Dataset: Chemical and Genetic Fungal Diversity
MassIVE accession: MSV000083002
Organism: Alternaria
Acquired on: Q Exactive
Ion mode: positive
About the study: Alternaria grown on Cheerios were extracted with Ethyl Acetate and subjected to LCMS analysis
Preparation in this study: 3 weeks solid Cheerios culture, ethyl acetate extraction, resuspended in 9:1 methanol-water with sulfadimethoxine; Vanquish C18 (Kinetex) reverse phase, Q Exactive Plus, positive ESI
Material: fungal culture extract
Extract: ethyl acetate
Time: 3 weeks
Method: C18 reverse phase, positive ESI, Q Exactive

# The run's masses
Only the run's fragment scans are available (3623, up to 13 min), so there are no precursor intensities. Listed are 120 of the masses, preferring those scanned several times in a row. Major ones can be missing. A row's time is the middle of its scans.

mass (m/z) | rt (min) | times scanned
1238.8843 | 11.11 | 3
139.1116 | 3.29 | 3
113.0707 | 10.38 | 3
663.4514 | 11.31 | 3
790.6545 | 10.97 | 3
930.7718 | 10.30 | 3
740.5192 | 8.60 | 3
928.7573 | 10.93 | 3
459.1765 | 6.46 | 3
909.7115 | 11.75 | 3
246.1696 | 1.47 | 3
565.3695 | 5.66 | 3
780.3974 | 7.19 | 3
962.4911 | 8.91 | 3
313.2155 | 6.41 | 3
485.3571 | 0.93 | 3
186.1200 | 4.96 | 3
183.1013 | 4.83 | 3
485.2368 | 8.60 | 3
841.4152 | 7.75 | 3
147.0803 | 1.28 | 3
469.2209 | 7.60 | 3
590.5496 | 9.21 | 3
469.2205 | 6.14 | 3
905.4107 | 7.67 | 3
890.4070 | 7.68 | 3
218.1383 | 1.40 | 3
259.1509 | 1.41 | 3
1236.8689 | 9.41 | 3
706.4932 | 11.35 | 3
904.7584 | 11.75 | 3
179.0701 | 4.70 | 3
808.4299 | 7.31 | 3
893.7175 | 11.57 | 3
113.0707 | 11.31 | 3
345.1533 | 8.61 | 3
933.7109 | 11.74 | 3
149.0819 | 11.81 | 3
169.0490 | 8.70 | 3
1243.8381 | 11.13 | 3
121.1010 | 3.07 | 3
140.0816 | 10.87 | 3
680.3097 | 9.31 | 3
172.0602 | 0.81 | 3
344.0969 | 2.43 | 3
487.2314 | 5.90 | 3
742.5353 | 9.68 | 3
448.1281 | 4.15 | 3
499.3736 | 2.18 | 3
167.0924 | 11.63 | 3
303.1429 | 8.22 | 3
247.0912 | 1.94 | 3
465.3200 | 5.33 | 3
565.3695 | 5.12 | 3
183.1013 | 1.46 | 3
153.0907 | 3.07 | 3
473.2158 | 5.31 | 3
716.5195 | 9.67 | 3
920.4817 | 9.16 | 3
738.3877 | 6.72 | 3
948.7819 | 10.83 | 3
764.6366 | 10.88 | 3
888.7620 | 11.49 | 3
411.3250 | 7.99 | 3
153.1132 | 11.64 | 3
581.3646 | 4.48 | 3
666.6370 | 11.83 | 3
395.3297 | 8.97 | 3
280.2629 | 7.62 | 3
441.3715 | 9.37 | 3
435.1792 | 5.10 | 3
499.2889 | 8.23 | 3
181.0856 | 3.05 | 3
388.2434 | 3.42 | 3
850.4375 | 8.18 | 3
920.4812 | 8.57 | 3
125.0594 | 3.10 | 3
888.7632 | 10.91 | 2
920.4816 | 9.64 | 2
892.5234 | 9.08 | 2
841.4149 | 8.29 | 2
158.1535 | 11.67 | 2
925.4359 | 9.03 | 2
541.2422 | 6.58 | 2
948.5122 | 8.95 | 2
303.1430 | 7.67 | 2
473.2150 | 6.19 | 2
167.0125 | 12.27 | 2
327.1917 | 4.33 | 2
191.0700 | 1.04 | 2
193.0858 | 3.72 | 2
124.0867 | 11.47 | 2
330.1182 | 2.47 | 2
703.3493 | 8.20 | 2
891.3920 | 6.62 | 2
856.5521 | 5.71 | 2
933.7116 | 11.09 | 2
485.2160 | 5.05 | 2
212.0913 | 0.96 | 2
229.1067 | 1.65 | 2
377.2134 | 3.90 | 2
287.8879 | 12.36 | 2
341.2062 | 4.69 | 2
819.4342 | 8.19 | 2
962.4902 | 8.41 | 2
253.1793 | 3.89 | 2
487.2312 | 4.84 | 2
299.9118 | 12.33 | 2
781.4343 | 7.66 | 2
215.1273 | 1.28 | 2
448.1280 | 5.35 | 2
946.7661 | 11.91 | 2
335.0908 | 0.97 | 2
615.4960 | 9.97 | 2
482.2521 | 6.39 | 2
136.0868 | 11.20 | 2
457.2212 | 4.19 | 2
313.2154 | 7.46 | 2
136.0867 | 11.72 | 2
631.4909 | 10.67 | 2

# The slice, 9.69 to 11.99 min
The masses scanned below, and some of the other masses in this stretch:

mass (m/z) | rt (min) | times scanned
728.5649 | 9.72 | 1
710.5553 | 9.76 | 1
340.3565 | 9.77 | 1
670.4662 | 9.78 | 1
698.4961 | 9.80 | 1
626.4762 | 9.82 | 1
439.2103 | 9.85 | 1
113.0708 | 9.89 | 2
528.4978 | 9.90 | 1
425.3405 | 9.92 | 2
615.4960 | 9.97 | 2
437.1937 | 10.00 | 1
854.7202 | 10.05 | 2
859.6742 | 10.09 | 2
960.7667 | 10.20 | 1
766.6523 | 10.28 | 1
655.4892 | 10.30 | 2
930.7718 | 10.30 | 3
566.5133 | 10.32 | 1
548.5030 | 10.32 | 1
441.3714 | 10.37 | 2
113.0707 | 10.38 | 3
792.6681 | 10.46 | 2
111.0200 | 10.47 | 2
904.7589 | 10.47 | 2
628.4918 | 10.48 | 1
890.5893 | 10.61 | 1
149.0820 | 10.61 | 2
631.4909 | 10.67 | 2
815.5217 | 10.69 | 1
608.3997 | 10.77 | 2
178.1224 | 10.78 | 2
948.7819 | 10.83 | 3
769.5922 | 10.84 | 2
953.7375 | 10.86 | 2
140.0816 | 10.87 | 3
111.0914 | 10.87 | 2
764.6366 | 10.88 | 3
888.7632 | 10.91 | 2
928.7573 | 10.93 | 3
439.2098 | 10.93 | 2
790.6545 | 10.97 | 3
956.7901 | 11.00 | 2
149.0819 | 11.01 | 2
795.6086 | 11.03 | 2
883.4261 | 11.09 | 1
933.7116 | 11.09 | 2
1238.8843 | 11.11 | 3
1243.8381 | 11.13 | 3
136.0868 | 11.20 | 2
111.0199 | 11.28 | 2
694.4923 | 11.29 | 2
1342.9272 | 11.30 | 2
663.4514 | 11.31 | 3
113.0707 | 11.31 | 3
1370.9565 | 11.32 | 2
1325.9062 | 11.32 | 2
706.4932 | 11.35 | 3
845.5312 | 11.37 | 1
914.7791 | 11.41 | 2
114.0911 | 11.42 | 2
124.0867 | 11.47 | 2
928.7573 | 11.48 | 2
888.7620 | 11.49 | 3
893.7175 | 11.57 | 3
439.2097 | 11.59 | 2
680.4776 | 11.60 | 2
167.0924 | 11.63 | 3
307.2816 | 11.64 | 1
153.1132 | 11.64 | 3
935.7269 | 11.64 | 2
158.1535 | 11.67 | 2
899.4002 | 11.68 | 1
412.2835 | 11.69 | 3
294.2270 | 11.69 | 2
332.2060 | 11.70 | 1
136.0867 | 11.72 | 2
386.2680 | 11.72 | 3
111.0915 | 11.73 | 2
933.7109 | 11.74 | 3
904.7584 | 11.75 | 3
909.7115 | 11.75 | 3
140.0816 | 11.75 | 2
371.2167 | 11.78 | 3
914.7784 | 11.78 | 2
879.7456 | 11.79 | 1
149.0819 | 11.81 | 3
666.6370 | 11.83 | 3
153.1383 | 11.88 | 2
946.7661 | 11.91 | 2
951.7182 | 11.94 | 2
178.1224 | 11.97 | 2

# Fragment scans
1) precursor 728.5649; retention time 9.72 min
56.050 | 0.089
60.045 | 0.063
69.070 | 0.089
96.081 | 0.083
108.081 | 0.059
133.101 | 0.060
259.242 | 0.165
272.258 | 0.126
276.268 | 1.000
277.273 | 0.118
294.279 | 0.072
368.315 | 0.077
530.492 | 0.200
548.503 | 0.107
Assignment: Assigned ions: 530.492 C35H64NO2+, 276.268 C19H34N+, 272.258 C16H34NO2+, 259.242 C19H31+. [M+H]+ of HexCer 35:2;O3, C41H77NO9.

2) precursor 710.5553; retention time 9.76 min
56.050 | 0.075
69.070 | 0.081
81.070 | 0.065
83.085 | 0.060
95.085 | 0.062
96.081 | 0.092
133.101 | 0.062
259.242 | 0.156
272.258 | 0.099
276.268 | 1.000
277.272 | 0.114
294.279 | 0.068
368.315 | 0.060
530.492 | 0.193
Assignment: Appears at about the same time as scan 1, and together they fit one molecule, C41H77NO9, as [M+H]+ there and [M+H-H2O]+ here. So this ion is probably C41H76NO8+.

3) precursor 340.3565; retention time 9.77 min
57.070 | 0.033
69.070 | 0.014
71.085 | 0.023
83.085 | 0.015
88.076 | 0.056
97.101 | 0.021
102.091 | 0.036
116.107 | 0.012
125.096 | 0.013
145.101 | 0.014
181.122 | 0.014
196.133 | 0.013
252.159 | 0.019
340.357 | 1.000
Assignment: Assigned product ions: 102.091 C5H12NO+, 88.076 C4H10NO+, 71.085 C5H11+, 57.070 C4H9+. [M+H]+ of C22H45NO; a weak lead is Docosanamide, CCCCCCCCCCCCCCCCCCCCCC(N)=O or something close to it. Likely class: Fatty Acyls.

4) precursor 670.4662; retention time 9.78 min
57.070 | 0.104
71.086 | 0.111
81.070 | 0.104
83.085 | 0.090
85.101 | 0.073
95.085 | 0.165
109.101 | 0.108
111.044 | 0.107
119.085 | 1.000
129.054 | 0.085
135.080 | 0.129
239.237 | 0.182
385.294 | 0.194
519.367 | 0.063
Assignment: Ion C40H64NO7+, likely [M+NH4]+ of C40H60O7; structure open. This scan alone may not settle the call.

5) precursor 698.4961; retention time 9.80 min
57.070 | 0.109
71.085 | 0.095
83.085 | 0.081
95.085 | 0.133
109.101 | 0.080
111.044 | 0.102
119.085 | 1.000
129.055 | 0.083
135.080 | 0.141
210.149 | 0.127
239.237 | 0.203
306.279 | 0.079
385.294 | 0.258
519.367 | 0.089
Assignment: Low-mass fragments fit 135.080 C9H11O+, 119.085 C9H11+, 111.044 C6H7O2+, 95.085 C7H11+, 57.070 C4H9+. Candidate ion formulas, none certain: C42H68NO7+ 0.26.

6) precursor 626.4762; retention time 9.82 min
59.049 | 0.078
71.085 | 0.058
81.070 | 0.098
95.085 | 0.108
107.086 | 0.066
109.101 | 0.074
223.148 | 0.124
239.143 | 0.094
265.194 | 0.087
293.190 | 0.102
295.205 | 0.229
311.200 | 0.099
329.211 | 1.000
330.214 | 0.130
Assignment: Assigned product ions: 329.211 C21H29O3+, 311.200 C21H27O2+, 295.205 C21H27O+, 293.190 C21H25O+, 223.148 C17H19+, 95.085 C7H11+. Ion C39H64NO5+, likely [M+NH4]+ of C39H60O5; structure open.

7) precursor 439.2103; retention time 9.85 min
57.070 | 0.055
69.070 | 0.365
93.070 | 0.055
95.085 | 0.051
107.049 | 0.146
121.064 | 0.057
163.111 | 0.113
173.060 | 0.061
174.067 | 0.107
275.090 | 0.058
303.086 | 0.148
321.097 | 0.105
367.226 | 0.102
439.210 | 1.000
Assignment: Fragment formulas: 303.086 C16H15O6+, 69.070 C5H9+. Ion C26H31O6+, likely [M+H]+ of C26H30O6; structure open.
Chance of each structure for C26H30O6 [M+H]+: CCC(C)C=CC=CC=CC(=O)C=C(O)C1=C2CC3=C(COC(C)C3)C(=O)C2(C)OC1=O (in silico), p=10%; something else, p=90%

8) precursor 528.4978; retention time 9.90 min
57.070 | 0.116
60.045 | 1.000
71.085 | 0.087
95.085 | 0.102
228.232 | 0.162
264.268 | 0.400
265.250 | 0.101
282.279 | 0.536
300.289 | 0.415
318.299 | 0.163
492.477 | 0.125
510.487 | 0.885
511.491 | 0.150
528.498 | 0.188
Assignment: Peaks explained: 510.487 C32H64NO3+, 300.289 C18H38NO2+, 282.279 C18H36NO+, 60.045 C2H6NO+. Ion C32H66NO4+, likely [M+H]+ of C32H65NO4; structure open. Likely class: Sphingolipids.

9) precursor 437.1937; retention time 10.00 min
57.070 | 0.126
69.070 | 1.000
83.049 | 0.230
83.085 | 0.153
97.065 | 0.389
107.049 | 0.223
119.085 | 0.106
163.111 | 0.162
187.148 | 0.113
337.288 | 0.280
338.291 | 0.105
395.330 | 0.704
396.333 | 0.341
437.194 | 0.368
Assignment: Low-mass fragments fit 163.111 C11H15O+, 107.049 C7H7O+, 97.065 C6H9O+, 83.049 C5H7O+, 69.070 C5H9+.

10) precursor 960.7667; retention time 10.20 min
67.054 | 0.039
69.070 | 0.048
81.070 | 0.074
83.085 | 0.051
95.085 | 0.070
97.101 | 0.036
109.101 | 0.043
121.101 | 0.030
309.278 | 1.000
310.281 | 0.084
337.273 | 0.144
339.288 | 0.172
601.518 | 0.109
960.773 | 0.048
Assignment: Low-mass fragments fit 95.085 C7H11+, 83.085 C6H11+, 81.070 C6H9+.

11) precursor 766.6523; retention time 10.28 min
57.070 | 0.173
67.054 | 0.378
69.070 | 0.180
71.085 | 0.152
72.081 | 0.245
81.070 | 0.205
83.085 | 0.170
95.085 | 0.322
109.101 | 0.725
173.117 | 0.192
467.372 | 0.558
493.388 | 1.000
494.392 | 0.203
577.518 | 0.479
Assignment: Peaks explained: 493.388 C30H53O5+, 109.101 C8H13+. Ion formula C46H88NO7+; adduct and structure open. Likely class: Glycerolipids.

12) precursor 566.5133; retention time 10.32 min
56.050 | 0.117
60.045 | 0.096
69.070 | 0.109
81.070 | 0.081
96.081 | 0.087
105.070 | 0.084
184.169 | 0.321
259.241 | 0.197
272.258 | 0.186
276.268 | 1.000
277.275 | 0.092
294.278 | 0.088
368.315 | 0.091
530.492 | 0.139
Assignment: Neutral losses: 2 H2O to 530.492. Assigned ions: 276.268 C19H34N+, 259.241 C19H31+, 184.169 C11H22NO+. Probably Cer 35:2;O3, C35H67NO4, as [M+H]+.

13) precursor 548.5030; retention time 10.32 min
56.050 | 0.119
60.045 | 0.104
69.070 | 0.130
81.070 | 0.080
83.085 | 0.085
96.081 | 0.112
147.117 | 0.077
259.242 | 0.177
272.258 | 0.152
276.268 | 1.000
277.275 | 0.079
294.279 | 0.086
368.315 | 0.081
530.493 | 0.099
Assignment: Appears at about the same time as scan 12, and together they fit one molecule, C35H67NO4, as [M+H]+ there and [M+H-H2O]+ here. The ion is then C35H66NO3+.

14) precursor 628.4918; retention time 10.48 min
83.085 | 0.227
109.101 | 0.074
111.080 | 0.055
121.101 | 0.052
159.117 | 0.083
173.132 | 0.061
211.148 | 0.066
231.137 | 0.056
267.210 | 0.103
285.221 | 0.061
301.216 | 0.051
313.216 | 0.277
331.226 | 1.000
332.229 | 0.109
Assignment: Assigned product ions: 331.226 C21H31O3+, 313.216 C21H29O2+, 267.210 C20H27+, 159.117 C12H15+, 109.101 C8H13+, 83.085 C6H11+. Ion C39H66NO5+, likely [M+NH4]+ of C39H62O5; structure open.

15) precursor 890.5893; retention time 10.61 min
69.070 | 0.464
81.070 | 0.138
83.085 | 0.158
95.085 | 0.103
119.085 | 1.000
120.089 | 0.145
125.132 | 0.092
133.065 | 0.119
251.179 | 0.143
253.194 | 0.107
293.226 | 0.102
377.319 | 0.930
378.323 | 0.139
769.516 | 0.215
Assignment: Low-mass fragments fit 119.085 C9H11+, 95.085 C7H11+, 83.085 C6H11+, 81.070 C6H9+, 69.070 C5H9+.

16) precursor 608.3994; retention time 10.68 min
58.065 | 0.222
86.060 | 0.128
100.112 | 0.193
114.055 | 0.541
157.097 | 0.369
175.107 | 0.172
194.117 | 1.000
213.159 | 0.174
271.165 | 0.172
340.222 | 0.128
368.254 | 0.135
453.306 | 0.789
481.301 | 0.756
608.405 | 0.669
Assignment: Assigned ions: 481.301 C24H41N4O6+, 453.306 C23H41N4O5+, 194.117 C11H16NO2+, 114.055 C5H8NO2+. [M+H]+ of C31H53N5O7. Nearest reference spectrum cyclo[N(Me)Ala-bAla-D-OLeu-Pro-Ile-N(Me)Ile], CCC(C)C1NC(=O)C2CCCN2C(=O)C(CC(C)C)OC(=O)CCNC(=O)C(C)N(C)C(=O)C(C(C)CC)N(C)C1=O; the fit is partial, so an isomer is as likely. (Organic acids and derivatives / Peptidomimetics)

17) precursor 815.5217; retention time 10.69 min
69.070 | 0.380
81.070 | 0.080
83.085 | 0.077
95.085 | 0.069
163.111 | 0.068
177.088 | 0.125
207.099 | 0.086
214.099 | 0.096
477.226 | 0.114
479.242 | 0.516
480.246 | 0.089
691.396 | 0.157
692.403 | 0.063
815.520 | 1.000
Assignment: Low-mass fragments fit 163.111 C11H15O+, 95.085 C7H11+, 83.085 C6H11+, 81.070 C6H9+, 69.070 C5H9+.

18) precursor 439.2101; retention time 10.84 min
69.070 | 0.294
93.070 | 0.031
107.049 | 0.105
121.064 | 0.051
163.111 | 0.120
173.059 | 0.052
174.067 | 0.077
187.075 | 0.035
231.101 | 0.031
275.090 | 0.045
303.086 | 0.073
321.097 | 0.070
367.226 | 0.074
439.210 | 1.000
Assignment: Assigned ions: 367.226 C24H31O3+, 163.111 C11H15O+, 107.049 C7H7O+, 69.070 C5H9+. Ion C26H31O6+, likely [M+H]+ of C26H30O6; structure open.
Chance of each structure for C26H30O6 [M+H]+: CCC(C)C=CC=CC=CC(=O)C=C(O)C1=C2CC3=C(COC(C)C3)C(=O)C2(C)OC1=O (in silico), p=10%; something else, p=90%

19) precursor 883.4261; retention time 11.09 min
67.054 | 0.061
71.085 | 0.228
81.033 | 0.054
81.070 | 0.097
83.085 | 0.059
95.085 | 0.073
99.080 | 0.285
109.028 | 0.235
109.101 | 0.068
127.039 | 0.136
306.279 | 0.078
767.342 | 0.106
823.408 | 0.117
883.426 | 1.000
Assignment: Tentative composition C42H68NaO18+. This scan alone may not settle the call.

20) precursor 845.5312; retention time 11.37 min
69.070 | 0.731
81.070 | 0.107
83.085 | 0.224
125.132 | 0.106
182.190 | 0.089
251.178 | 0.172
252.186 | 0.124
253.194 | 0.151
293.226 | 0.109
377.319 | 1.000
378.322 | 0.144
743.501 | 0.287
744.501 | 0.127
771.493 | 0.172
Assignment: Low-mass fragments fit 125.132 C9H17+, 83.085 C6H11+, 81.070 C6H9+, 69.070 C5H9+.

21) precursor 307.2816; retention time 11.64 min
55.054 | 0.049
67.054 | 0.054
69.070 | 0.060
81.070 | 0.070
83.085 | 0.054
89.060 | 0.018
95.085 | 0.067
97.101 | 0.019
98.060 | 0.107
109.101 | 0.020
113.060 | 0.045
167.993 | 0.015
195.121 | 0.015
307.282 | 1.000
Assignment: Low-mass fragments fit 98.060 C5H8NO+, 95.085 C7H11+, 83.085 C6H11+, 81.070 C6H9+, 69.070 C5H9+.

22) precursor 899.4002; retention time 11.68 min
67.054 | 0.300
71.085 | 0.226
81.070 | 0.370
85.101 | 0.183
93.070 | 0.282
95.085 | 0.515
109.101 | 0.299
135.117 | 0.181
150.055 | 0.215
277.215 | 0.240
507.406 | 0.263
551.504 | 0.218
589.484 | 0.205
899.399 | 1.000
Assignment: Tentative composition C42H68KO18+. This ion alone may not settle the call.

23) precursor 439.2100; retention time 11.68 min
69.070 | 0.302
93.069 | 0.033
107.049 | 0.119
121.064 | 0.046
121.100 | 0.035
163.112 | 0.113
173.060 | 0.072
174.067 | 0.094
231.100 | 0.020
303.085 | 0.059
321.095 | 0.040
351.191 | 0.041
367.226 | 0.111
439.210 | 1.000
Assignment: Assigned ions: 107.049 C7H7O+, 69.070 C5H9+. Ion C26H31O6+, likely [M+H]+ of C26H30O6; structure open.
Chance of each structure for C26H30O6 [M+H]+: CCC(C)C=CC=CC=CC(=O)C=C(O)C1=C2CC3=C(COC(C)C3)C(=O)C2(C)OC1=O (in silico), p=10%; something else, p=90%

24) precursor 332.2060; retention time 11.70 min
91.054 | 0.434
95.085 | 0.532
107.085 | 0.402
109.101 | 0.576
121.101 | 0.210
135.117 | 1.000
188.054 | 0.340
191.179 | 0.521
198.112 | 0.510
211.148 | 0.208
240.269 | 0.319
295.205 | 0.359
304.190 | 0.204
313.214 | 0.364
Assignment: Tentative composition C16H30NO6+. This scan alone may not settle the call.

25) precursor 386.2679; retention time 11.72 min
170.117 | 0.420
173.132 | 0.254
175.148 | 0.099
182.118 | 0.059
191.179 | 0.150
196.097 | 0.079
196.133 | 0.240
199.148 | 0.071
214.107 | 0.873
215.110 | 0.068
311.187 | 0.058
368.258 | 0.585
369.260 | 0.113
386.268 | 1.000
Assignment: Neutral losses: H2O to 368.258. Assigned ions: 368.258 C24H34NO2+, 196.133 C11H18NO2+, 173.132 C13H17+, 170.117 C9H16NO2+. Ion C24H36NO3+, likely [M+H]+ of C24H35NO3; structure open.

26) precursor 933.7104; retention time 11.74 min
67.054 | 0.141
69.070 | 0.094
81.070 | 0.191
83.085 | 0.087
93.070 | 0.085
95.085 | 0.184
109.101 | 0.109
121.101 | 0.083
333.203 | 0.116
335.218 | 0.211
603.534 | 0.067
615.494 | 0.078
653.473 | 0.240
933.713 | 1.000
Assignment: Assigned ions: 653.473 C39H66NaO6+, 335.218 C18H32NaO4+, 95.085 C7H11+, 81.070 C6H9+. Tentative composition C57H98NaO8+.

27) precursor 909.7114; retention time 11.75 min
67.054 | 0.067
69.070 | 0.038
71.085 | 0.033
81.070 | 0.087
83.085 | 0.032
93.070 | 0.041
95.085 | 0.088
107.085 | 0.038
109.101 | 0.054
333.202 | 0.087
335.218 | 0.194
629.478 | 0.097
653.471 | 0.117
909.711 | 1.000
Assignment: Assigned ions: 629.478 C39H65O6+, 335.218 C18H32NaO4+, 333.202 C18H30NaO4+, 95.085 C7H11+, 81.070 C6H9+, 67.054 C5H7+. Tentative composition C55H98NaO8+.

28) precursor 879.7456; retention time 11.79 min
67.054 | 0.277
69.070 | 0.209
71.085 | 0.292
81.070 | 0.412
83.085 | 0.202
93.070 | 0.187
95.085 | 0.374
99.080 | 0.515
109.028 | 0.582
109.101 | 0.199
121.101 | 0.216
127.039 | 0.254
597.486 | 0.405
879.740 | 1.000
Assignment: Tentative composition C57H99O6+. This scan alone may not settle the call.

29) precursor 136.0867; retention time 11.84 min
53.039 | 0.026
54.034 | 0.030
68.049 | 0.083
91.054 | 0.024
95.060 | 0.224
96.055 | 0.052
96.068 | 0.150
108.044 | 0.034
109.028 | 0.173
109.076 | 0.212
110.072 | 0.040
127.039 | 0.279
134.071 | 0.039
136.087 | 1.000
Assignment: Neutral losses: HCN to 109.076. Assigned ions: 109.076 C6H9N2+, 95.060 C5H7N2+. Ion formula C7H10N3+; adduct and structure open.

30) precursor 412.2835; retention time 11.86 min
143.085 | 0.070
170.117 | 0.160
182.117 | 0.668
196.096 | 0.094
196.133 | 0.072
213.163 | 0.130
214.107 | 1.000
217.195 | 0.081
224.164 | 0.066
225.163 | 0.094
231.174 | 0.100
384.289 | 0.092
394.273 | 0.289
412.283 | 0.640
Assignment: Neutral losses: H2O to 394.273. Assigned ions: 394.273 C26H36NO2+, 182.117 C10H16NO2+, 170.117 C9H16NO2+. Ion formula C26H38NO3+; adduct and structure open.

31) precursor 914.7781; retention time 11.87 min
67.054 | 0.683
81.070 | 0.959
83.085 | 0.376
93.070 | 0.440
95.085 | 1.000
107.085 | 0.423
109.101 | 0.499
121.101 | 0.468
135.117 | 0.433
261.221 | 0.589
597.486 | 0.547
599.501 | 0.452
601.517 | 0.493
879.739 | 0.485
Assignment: Neutral losses: H2O + NH3 to 879.739. Fragments: 95.085 C7H11+, 81.070 C6H9+, 67.054 C5H7+. Ion C57H104NO7+, likely [M+NH4]+ of C57H100O7; structure open.

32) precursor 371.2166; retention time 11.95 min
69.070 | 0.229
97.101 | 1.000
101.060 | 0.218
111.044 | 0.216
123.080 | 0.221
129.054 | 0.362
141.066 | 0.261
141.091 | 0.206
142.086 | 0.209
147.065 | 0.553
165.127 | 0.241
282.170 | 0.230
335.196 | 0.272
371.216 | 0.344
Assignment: Neutral losses: 2 H2O to 335.196. Candidate ion formulas, none certain: C18H31N2O6+ 0.78. The first would be C18H30N2O6 as [M+H]+. Assuming C18H31N2O6+: peaks explained: 147.065 C6H11O4+, 129.054 C6H9O3+, 97.101 C7H13+.

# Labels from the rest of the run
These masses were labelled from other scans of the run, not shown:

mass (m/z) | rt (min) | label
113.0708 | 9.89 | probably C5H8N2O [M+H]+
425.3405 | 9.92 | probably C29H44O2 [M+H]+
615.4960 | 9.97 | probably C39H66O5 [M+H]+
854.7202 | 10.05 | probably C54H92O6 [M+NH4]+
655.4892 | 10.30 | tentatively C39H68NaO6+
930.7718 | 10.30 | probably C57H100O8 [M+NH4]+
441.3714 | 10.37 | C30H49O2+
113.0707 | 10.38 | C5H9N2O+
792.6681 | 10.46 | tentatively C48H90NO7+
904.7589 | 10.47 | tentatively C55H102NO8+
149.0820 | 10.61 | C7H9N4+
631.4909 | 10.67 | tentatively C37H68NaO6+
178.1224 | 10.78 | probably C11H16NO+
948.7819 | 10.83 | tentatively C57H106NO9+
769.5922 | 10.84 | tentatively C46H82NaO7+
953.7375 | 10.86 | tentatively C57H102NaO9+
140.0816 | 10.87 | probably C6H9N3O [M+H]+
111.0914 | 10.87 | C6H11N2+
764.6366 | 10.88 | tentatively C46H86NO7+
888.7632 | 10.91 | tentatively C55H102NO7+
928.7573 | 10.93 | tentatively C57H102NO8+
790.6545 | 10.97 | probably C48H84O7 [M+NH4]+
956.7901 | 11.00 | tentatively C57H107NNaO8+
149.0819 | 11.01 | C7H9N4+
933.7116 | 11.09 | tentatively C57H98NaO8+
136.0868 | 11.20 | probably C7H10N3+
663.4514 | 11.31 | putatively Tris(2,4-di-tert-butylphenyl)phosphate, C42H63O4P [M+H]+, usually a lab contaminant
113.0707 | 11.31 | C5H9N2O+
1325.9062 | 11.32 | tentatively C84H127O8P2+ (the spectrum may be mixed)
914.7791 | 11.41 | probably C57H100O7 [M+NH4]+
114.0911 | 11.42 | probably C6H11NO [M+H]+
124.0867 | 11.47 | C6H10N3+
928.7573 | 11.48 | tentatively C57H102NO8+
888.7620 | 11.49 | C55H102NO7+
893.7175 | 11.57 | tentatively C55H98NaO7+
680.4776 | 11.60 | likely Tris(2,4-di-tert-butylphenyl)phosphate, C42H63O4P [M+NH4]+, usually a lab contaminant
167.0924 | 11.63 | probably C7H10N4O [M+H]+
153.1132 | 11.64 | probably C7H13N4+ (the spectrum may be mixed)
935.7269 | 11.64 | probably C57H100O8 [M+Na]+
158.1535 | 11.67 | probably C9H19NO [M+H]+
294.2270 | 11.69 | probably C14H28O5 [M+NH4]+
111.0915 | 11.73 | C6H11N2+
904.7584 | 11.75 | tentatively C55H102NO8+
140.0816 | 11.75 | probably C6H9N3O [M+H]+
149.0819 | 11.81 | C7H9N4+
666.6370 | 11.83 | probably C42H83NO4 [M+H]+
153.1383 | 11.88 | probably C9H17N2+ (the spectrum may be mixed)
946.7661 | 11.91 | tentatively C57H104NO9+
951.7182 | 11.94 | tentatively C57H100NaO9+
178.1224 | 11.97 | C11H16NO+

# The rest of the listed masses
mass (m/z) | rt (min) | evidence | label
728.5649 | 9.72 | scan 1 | HexCer 35:2;O3, C41H77NO9 [M+H]+
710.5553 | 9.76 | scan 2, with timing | probably [M+H-H2O]+ of the molecule that gives 728.5649 (HexCer 35:2;O3)
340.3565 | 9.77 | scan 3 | tentatively Docosanamide or an isomer, C22H45NO [M+H]+, usually a lab contaminant
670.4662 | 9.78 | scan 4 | probably C40H60O7 [M+NH4]+
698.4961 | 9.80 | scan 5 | unknown
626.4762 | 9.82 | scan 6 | probably C39H60O5 [M+NH4]+
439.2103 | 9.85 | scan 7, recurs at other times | probably C26H30O6 [M+H]+ (perhaps background, or a peak's tail)
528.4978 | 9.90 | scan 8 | probably C32H65NO4 [M+H]+
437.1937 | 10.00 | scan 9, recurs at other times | unknown (perhaps background, or a peak's tail)
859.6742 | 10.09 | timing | probably [M+Na]+ of the molecule that gives 854.7202 (C54H92O6)
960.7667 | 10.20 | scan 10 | unknown
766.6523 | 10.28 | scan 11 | C46H88NO7+
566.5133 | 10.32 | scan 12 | likely Cer 35:2;O3, C35H67NO4 [M+H]+
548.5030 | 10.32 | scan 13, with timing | probably [M+H-H2O]+ of the molecule that gives 566.5133 (likely Cer 35:2;O3)
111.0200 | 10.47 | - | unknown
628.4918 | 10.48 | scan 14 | probably C39H62O5 [M+NH4]+
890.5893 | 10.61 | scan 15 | unknown
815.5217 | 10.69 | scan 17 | unknown
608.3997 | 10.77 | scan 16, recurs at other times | tentatively cyclo[N(Me)Ala-bAla-D-OLeu-Pro-Ile-N(Me)Ile] or an isomer, C31H53N5O7 [M+H]+ (perhaps background, or a peak's tail)
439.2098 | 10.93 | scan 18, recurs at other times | probably C26H30O6 [M+H]+ (perhaps background, or a peak's tail)
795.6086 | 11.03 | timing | probably [M+Na]+ of the molecule that gives 790.6545 (C48H84O7)
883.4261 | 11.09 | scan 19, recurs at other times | tentatively C42H68NaO18+ (perhaps background, or a peak's tail)
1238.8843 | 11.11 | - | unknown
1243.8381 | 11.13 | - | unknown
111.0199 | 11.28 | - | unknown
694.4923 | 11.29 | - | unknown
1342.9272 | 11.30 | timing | probably [2M+NH4]+ of the molecule that gives 663.4514 (putatively Tris(2,4-di-tert-butylphenyl)phosphate), usually a lab contaminant
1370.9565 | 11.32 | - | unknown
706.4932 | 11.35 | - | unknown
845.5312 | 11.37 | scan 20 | unknown
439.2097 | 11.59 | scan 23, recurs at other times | probably C26H30O6 [M+H]+ (perhaps background, or a peak's tail)
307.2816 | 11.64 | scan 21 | unknown
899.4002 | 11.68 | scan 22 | tentatively C42H68KO18+
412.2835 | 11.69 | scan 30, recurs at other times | C26H38NO3+ (perhaps background, or a peak's tail)
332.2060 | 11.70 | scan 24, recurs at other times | tentatively C16H30NO6+ (perhaps background, or a peak's tail)
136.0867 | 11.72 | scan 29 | C7H10N3+
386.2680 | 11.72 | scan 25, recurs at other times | probably C24H35NO3 [M+H]+ (perhaps background, or a peak's tail)
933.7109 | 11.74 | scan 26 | tentatively C57H98NaO8+
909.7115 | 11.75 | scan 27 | tentatively C55H98NaO8+
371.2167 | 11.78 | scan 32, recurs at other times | unknown (perhaps background, or a peak's tail)
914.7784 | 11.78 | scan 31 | probably C57H100O7 [M+NH4]+
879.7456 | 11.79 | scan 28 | tentatively C57H99O6+

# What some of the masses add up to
- At 9.72 min, 2 masses probably come from one molecule, HexCer 35:2;O3 (C41H77NO9): 728.5649 [M+H]+ and 710.5553 [M+H-H2O]+.
- At 10.05 min, 2 masses probably come from one molecule, C54H92O6: 854.7202 [M+NH4]+ and 859.6742 [M+Na]+.
- At 10.32 min, 2 masses probably come from one molecule, likely Cer 35:2;O3 (C35H67NO4): 566.5133 [M+H]+ and 548.5030 [M+H-H2O]+.
- At 10.97 min, 2 masses probably come from one molecule, C48H84O7: 790.6545 [M+NH4]+ and 795.6086 [M+Na]+.
- At 11.31 min, 2 masses probably come from one molecule, putatively Tris(2,4-di-tert-butylphenyl)phosphate (C42H63O4P), usually a lab contaminant: 663.4514 [M+H]+ and 1342.9272 [2M+NH4]+.